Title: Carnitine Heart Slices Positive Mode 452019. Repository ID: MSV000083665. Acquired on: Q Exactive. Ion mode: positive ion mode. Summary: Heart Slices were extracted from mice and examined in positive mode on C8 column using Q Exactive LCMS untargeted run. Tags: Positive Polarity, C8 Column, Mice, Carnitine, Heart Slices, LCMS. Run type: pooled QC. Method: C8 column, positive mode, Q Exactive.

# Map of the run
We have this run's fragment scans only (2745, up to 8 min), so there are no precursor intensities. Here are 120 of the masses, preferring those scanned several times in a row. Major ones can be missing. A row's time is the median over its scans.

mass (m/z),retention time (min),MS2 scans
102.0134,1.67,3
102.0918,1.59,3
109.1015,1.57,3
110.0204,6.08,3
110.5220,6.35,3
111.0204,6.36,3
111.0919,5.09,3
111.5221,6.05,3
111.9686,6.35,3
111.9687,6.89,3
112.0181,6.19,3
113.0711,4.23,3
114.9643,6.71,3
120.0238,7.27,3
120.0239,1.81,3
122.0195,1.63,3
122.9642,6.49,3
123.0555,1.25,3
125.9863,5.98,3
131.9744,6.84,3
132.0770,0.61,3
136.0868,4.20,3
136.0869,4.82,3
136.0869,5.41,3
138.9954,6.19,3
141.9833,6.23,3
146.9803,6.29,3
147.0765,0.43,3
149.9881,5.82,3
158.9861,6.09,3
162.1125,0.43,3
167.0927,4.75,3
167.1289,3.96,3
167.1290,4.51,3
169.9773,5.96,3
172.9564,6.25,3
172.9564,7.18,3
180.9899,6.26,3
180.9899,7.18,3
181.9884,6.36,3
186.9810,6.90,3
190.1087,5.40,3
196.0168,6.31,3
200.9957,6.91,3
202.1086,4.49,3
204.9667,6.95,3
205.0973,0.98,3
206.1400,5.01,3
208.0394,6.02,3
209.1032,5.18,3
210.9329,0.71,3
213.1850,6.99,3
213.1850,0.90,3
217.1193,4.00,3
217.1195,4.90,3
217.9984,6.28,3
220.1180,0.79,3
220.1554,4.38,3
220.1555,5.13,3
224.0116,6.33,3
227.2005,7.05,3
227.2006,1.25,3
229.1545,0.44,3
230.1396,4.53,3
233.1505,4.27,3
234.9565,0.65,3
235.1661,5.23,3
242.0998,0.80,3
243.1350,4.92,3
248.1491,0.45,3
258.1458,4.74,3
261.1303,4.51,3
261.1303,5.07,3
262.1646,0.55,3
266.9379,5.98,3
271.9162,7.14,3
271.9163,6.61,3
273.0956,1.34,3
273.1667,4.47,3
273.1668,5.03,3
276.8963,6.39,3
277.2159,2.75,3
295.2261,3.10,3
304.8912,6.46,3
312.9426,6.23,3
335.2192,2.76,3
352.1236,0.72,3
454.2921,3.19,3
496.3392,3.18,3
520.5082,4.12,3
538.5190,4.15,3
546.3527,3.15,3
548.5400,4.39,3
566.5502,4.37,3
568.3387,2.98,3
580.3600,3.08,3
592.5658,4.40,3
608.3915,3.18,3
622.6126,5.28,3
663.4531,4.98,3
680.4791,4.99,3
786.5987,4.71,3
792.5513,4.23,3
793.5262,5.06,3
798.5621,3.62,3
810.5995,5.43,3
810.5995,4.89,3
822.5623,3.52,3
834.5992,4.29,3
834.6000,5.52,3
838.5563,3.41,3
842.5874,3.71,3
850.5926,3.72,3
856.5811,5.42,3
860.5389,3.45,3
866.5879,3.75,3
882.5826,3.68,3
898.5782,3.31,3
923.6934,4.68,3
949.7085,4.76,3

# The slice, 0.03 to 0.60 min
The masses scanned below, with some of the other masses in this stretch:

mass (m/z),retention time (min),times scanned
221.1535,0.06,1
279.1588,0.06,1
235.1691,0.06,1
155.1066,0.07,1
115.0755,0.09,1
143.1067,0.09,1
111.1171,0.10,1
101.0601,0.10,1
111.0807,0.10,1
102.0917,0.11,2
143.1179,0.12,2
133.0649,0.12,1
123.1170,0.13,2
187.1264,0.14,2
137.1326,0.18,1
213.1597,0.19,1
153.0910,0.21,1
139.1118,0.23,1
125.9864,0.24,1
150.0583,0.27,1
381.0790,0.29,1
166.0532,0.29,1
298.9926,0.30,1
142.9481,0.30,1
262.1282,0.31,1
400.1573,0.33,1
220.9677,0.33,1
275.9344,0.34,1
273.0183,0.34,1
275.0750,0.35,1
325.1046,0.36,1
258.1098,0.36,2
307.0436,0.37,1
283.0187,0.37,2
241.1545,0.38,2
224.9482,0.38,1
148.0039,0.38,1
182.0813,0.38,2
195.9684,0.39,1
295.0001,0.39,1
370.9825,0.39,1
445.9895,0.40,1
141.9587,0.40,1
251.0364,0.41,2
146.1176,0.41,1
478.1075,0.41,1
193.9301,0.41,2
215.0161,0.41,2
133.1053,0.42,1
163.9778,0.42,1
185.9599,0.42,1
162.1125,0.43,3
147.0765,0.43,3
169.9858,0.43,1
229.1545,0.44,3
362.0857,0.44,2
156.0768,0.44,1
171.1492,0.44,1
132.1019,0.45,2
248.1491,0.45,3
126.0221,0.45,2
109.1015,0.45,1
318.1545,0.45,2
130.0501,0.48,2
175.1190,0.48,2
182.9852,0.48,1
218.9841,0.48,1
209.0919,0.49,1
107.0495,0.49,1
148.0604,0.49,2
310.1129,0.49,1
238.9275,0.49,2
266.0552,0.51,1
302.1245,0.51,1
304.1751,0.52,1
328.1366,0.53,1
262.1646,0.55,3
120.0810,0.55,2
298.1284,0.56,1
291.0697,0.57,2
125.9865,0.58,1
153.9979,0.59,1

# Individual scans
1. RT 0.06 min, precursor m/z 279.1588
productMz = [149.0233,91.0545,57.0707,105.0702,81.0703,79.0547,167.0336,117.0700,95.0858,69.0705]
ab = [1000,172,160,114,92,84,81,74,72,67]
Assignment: C16H23O4+; most likely C16H22O4 as [M+H]+. No structure assigned. Likely class: Benzene and substituted derivatives.
Annotated peaks:
- 57.0707 = C4H9+
- 69.0705 = C5H9+
- 79.0547 = C6H7+
- 81.0703 = C6H9+
- 91.0545 = C7H7+
- 95.0858 = C7H11+
- 105.0702 = C8H9+
- 117.0700 = C9H9+
- 149.0233 = C8H5O3+
- 167.0336 = C8H7O4+
Ranked candidates for C16H22O4 [M+H]+:
- Dibutyl phthalate, CCCCOC(=O)c1ccccc1C(=O)OCCCC, p=0.20
- Diisobutyl phthalate, CC(C)COC(=O)c1ccccc1C(=O)OCC(C)C, p=0.06
- MEHP, CCCCC(CC)COC(=O)c1ccccc1C(=O)O, p=0.05
- Octyl hydrogen phthalate, CCCCCCCCOC(=O)c1ccccc1C(=O)O, p=0.04
- (6-acetyloxy-6-phenylhexyl) acetate, CC(=O)OCCCCCC(OC(C)=O)c1ccccc1, p=0.03
- something else, p=0.62

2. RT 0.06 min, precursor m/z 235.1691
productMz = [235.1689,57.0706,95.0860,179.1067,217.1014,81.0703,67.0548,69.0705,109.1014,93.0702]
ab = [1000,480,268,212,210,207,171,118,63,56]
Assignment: C15H23O2+; most likely C15H22O2 as [M+H]+. No structure assigned.
Annotated peaks:
- 57.0706 = C4H9+
- 67.0548 = C5H7+
- 69.0705 = C5H9+
- 81.0703 = C6H9+
- 93.0702 = C7H9+
- 95.0860 = C7H11+
- 109.1014 = C8H13+
- 179.1067 = C11H15O2+ (C4H8 lost)
- 235.1689 = precursor
Ranked candidates for C15H22O2 [M+H]+:
- 3,5-Ditert-butyl-4-hydroxybenzaldehyde, CC(C)(C)c1cc(C=O)cc(C(C)(C)C)c1O, p=0.11
- 3,5-Di-tert-butylsalicylaldehyde, CC(C)(C)c1cc(C=O)c(O)c(C(C)(C)C)c1, p=0.11
- 3,5-Di-tert-butylbenzoic acid, CC(C)(C)c1cc(C(=O)O)cc(C(C)(C)C)c1, p=0.04
- something else, p=0.74

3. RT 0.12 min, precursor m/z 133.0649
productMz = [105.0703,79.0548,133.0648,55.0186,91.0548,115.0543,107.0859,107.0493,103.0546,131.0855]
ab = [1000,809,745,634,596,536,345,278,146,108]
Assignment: C9H9O+; most likely C9H8O as [M+H]+. No structure assigned.
Annotated peaks:
- 55.0186 = C3H3O+ (C6H6 lost)
- 79.0548 = C6H7+ (C3H2O lost)
- 91.0548 = C7H7+ (C2H2O lost)
- 103.0546 = C8H7+ (CH2O lost)
- 105.0703 = C8H9+ (CO lost)
- 107.0493 = C7H7O+ (C2H2 lost)
- 115.0543 = C9H7+ (H2O lost)
- 133.0648 = precursor
Ranked candidates for C9H8O [M+H]+:
- cinnamaldehyde, O=CC=Cc1ccccc1, p=0.11
- 4H-1-Benzopyran, C1=COc2ccccc2C1, p=0.06
- something else, p=0.83

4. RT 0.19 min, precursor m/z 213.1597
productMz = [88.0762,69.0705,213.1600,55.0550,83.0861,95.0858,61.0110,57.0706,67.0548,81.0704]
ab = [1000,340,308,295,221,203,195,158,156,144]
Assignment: C11H21N2O2+; most likely C11H20N2O2 as [M+H]+. No structure assigned.
Annotated peaks:
- 55.0550 = C4H7+
- 57.0706 = C4H9+
- 67.0548 = C5H7+
- 69.0705 = C5H9+
- 81.0704 = C6H9+
- 83.0861 = C6H11+
- 88.0762 = C4H10NO+
- 95.0858 = C7H11+
- 213.1600 = precursor

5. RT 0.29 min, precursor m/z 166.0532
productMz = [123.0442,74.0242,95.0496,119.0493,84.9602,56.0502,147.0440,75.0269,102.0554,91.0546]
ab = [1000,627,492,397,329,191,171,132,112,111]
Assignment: Likely Methionine sulfoxide, C[S+]([O-])CCC(N)C(=O)O (C5H11NO3S, [M+H]+). Some main peaks are unassigned, so the spectrum may be mixed.

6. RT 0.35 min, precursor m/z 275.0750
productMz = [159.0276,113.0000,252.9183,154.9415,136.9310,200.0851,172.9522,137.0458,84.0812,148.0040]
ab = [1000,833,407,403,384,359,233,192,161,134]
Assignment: C10H12N4NaO4+; most likely C10H12N4O4 as [M+Na]+. No structure assigned.
Annotated peaks:
- 84.0812 = C5H10N+
- 137.0458 = C5H5N4O+
- 159.0276 = C5H4N4NaO+
Ranked candidates for C10H12N4O4 [M+Na]+:
- Deoxyinosine, O=c1[nH]cnc2c1ncn2C1CC(O)C(CO)O1, p=0.24
- something else, p=0.76

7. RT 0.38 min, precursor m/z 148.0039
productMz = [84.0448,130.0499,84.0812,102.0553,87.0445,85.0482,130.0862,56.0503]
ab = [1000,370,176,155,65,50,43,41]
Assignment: Ion formula probably C2H7NNaO3S+. This spectrum alone may not be enough to confirm it. Some main peaks are unassigned, so the spectrum may be mixed.

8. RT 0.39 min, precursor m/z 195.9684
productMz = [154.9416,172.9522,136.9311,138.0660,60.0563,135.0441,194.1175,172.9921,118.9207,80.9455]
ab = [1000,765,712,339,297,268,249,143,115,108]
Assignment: Reads as metal adduct ion.

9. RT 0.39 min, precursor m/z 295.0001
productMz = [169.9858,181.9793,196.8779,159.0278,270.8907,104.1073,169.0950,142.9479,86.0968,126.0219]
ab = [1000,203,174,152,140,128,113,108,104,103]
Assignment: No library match. Formula: undetermined. Low-mass fragments fit 86.0968 C5H12N+.

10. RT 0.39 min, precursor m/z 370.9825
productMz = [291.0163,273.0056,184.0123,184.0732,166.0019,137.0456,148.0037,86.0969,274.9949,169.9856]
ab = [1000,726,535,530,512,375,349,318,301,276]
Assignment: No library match. Formula: undetermined. Neutral losses: HPO3 to 291.0163, H3PO4 to 273.0056. Low-mass fragments fit 86.0969 C5H12N+.

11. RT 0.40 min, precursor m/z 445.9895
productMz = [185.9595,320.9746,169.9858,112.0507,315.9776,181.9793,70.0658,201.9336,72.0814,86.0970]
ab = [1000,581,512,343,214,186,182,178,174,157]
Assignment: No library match. Formula: undetermined. Low-mass fragments fit 112.0507 C4H6N3O+, 86.0970 C5H12N+, 72.0814 C4H10N+, 70.0658 C4H8N+. Possible markers: 70.0658 (proline immonium).

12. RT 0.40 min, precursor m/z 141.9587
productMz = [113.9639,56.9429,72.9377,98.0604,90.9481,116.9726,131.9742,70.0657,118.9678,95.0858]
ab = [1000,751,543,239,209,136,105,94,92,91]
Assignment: Probably not a sample metabolite as such: iron adduct ion, FeC3H4NO2+.

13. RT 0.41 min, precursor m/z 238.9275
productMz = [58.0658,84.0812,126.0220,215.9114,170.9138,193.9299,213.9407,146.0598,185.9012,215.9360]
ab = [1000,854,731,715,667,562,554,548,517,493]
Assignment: Reads as inorganic or metal-containing ion.

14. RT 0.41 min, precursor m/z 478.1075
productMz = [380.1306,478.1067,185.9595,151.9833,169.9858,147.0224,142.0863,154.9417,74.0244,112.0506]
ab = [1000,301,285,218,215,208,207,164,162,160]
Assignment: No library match. Formula: undetermined. Low-mass fragments fit 112.0506 C4H6N3O+, 74.0244 C2H4NO2+.

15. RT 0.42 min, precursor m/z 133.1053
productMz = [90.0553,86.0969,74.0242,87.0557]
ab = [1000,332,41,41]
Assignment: C6H14NO2+; most likely C6H13NO2 as [M+H]+. No structure assigned. Likely class: Carboxylic acids and derivatives. The selected precursor is its M+1 isotope peak.

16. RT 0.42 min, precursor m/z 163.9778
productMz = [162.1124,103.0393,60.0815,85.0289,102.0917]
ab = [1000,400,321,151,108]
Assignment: Ion formula probably C2H7KNO3S+. This ion alone may not settle the call. Some main peaks are unassigned, so the spectrum may be mixed.

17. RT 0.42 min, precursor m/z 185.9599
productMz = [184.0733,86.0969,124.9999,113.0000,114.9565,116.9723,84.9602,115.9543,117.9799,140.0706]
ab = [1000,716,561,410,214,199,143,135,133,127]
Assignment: Reads as inorganic or metal-containing ion. A better scan would help confirm this.

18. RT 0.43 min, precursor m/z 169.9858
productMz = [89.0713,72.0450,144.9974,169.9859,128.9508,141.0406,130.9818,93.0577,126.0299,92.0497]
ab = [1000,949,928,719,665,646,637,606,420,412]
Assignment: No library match. Formula: undetermined.

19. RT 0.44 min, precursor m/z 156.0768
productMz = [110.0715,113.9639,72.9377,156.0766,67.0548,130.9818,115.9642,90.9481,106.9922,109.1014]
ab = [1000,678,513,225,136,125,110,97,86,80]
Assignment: histidine, NC(Cc1c[nH]cn1)C(=O)O; C6H9N3O2, [M+H]+. No standard was run. Some main peaks are unassigned, so the spectrum may be mixed.

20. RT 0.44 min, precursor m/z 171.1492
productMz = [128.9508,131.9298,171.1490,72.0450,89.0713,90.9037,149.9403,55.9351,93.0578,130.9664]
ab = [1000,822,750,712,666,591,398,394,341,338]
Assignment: Ion formula probably C9H19N2O+. This ion alone may not settle the call. Some main peaks are unassigned, so the spectrum may be mixed.

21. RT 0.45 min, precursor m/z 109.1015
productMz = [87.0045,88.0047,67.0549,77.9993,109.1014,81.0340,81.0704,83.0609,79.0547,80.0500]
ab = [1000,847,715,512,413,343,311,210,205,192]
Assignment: Ion formula probably C8H13+. A better scan would help confirm this. Some main peaks are unassigned, so the spectrum may be mixed.

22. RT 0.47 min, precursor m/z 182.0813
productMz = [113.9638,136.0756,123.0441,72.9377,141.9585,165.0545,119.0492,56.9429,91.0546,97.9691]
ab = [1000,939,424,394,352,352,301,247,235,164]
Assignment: Composition C9H12NO3+; not identified further.

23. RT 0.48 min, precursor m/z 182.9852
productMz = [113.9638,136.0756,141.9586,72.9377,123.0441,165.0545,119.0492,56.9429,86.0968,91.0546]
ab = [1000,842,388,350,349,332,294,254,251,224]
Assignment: Reads as inorganic or metal-containing ion.

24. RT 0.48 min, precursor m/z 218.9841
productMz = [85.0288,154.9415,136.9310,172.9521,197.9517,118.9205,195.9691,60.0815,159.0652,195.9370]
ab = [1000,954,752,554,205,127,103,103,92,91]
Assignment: Reads as inorganic or metal-containing ion. A better scan would help confirm this.

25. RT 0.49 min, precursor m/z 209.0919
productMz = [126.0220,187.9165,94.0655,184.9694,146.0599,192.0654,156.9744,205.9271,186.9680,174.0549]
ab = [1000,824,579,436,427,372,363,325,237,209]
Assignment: Likely Kynurenine, Nc1ccccc1C(=O)CC(N)C(=O)O (C10H12N2O3, [M+H]+). Likely class: Organooxygen compounds.
Annotated peaks:
- 94.0655 = C6H8N+ from *c1ccccc1N
- 146.0599 = C9H8NO+ (CH5NO2 lost)
- 174.0549 = C10H8NO2+ (H2O + NH3 lost)
- 192.0654 = C10H10NO3+ (NH3 lost)
Ranked candidates for C10H12N2O3 [M+H]+:
- Kynurenine, Nc1ccccc1C(=O)CC(N)C(=O)O, p=0.84
- something else, p=0.16

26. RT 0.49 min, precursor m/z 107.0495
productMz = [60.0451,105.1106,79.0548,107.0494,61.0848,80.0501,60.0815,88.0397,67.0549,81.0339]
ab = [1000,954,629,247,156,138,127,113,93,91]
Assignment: Composition C7H7O+; not identified further. May be an in-source fragment. Some main peaks are unassigned, so the spectrum may be mixed.

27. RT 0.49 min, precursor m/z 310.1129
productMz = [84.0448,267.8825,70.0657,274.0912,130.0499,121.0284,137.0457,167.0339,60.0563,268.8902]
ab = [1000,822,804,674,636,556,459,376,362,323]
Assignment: Tentatively N-acetylneuraminate, CC(=O)NC1C(O)CC(O)(C(=O)O)OC1C(O)C(O)CO or a related isomer (C11H19NO9, [M+H]+). A better scan would help confirm this.
Annotated peaks:
- 70.0657 = C4H8N+
- 84.0448 = C4H6NO+
- 121.0284 = C7H5O2+
- 130.0499 = C5H8NO3+
- 137.0457 = C4H9O5+
- 167.0339 = C8H7O4+
Ranked candidates for C11H19NO9 [M+H]+:
- N-acetylneuraminate, CC(=O)NC1C(O)CC(O)(C(=O)O)OC1C(O)C(O)CO, p=0.25
- Aceneuramic acid, CC(=O)NC(C(O)CC(=O)C(=O)O)C(O)C(O)C(O)CO, p=0.07
- something else, p=0.68

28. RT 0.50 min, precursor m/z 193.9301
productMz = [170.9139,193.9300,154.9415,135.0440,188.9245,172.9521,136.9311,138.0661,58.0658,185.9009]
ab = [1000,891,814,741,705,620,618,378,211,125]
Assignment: Probably not a sample metabolite as such: iron adduct ion, FeC3H5NO3Cl+. A better scan would help confirm this.

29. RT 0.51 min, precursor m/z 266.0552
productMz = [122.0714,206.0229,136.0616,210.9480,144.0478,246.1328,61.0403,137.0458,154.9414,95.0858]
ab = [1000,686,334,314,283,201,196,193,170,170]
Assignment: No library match. Formula: undetermined. Low-mass fragments fit 122.0714 C6H8N3+.

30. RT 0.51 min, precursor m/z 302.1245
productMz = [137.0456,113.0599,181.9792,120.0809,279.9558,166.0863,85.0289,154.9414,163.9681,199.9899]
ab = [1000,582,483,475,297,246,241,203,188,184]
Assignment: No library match. Formula: undetermined. Low-mass fragments fit 120.0809 C8H10N+, 113.0599 C6H9O2+, 85.0289 C4H5O2+. Possible markers: 120.0809 (phenylalanine immonium).

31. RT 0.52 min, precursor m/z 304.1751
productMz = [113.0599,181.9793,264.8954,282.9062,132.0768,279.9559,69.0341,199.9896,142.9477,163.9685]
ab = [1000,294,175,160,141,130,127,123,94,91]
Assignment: [M+NH4]+ of C14H22O6; best candidate, uncertain: C=C(C)C(=O)OCCOCCOCCOC(=O)C(=C)C. Likely class: Carboxylic acids and derivatives.
Annotated peaks:
- 69.0341 = C4H5O+
- 113.0599 = C6H9O2+
Ranked candidates for C14H22O6 [M+NH4]+:
- C=C(C)C(=O)OCCOCCOCCOC(=O)C(=C)C, p=0.50
- something else, p=0.50

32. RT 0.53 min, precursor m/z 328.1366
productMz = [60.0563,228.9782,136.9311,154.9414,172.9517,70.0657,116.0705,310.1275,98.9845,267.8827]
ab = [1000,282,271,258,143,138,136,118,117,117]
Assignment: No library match. Formula: undetermined. Neutral losses: H2O to 310.1275. Low-mass fragments fit 116.0705 C5H10NO2+, 70.0657 C4H8N+.

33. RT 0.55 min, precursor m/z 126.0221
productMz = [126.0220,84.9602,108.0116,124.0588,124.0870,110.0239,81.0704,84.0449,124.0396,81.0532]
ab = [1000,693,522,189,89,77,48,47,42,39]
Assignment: Composition C2H8NO3S+; not identified further.

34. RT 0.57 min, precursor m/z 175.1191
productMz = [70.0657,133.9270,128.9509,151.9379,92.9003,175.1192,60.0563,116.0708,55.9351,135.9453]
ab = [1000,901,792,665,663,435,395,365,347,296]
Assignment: Tentatively Arginine, NC(N)=NCCCC(N)C(=O)O or a related isomer (C6H14N4O2, [M+H]+). Some main peaks are unassigned, so the spectrum may be mixed.

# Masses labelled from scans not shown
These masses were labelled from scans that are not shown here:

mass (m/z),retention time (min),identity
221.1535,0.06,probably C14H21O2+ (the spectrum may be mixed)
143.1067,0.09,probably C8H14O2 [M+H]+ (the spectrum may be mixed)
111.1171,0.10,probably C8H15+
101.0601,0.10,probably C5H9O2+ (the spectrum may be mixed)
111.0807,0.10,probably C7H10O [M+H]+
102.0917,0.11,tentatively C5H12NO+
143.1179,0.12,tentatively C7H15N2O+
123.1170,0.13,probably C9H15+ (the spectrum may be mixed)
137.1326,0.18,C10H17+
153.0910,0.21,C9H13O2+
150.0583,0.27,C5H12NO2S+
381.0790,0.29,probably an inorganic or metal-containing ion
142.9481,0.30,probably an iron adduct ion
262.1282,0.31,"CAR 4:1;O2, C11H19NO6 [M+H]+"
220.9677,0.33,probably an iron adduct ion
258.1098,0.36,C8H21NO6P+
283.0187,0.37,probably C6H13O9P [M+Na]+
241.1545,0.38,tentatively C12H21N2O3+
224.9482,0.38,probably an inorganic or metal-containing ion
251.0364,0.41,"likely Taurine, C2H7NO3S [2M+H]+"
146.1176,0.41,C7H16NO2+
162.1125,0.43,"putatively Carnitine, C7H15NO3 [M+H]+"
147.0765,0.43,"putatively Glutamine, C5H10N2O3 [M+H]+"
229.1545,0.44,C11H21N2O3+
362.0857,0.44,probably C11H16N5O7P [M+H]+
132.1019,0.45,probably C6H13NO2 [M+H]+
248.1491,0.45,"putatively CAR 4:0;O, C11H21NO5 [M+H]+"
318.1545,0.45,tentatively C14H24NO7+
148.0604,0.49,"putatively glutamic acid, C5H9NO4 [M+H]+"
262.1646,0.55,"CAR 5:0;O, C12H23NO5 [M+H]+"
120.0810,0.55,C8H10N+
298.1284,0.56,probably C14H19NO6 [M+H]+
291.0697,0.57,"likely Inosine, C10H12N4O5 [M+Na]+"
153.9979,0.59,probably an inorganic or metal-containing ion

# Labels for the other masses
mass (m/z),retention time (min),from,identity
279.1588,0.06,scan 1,probably C16H22O4 [M+H]+
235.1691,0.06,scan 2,probably C15H22O2 [M+H]+
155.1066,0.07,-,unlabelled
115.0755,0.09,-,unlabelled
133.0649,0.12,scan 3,probably C9H8O [M+H]+
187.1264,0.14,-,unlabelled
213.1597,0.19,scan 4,probably C11H20N2O2 [M+H]+
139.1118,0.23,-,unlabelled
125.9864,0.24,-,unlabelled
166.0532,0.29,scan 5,"likely Methionine sulfoxide, C5H11NO3S [M+H]+ (the spectrum may be mixed)"
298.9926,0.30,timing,probably [M+K]+ of the molecule that gives 283.0187 (C6H13O9P)
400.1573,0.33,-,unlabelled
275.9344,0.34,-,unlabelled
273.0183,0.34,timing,probably [2M+Na]+ of the molecule that gives 251.0364 (likely Taurine)
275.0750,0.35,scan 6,probably C10H12N4O4 [M+Na]+
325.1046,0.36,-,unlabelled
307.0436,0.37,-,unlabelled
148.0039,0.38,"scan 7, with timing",probably [M+Na]+ of the molecule that gives 251.0364 (likely Taurine)
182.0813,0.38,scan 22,probably C9H12NO3+
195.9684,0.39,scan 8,probably a metal adduct ion
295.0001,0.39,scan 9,unlabelled
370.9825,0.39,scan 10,unlabelled
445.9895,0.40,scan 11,unlabelled
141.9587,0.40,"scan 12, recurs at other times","probably an iron adduct ion (perhaps background, or a peak's tail)"
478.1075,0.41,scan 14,unlabelled
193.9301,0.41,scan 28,probably an iron adduct ion
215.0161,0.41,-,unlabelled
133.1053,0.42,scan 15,perhaps an isotope peak of C6H14NO2+
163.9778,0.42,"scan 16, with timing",probably [M+K]+ of the molecule that gives 251.0364 (likely Taurine)
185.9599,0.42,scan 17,probably an inorganic or metal-containing ion
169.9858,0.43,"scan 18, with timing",probably [M+2Na-H]+ of the molecule that gives 251.0364 (likely Taurine)
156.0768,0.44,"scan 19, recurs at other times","likely histidine, C6H9N3O2 [M+H]+ (the spectrum may be mixed) (perhaps background, or a peak's tail)"
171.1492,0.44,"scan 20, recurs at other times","tentatively C9H19N2O+ (the spectrum may be mixed) (perhaps background, or a peak's tail)"
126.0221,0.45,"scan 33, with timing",probably [M+H]+ of the molecule that gives 251.0364 (likely Taurine)
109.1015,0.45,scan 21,tentatively C8H13+ (the spectrum may be mixed)
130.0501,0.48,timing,probably [M+H-NH3]+ of the molecule that gives 147.0765 (putatively Glutamine)
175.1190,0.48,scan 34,"tentatively Arginine or an isomer, C6H14N4O2 [M+H]+ (the spectrum may be mixed)"
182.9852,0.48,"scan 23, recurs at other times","probably an inorganic or metal-containing ion (perhaps background, or a peak's tail)"
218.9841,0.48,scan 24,probably an inorganic or metal-containing ion
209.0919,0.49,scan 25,"likely Kynurenine, C10H12N2O3 [M+H]+"
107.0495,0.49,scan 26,probably C7H7O+ (the spectrum may be mixed)
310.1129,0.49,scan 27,"tentatively N-acetylneuraminate or an isomer, C11H19NO9 [M+H]+"
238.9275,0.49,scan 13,probably an inorganic or metal-containing ion
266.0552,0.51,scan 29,unlabelled
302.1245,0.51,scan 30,unlabelled
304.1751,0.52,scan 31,"tentatively C=C(C)C(=O)OCCOCCOCCOC(=O)C(=C)C, C14H22O6 [M+NH4]+, usually a lab contaminant"
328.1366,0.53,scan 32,unlabelled
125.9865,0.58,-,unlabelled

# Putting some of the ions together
- At 0.37 min, 2 masses probably come from one molecule, C6H13O9P: 283.0187 [M+Na]+ and 298.9926 [M+K]+.
- At 0.41 min, 6 masses probably come from one molecule, likely Taurine (C2H7NO3S): 251.0364 [2M+H]+, 126.0221 [M+H]+, 148.0039 [M+Na]+, 163.9778 [M+K]+, 169.9858 [M+2Na-H]+ and 273.0183 [2M+Na]+.
- At 0.43 min, 2 masses probably come from one molecule, putatively Glutamine (C5H10N2O3): 147.0765 [M+H]+ and 130.0501 [M+H-NH3]+.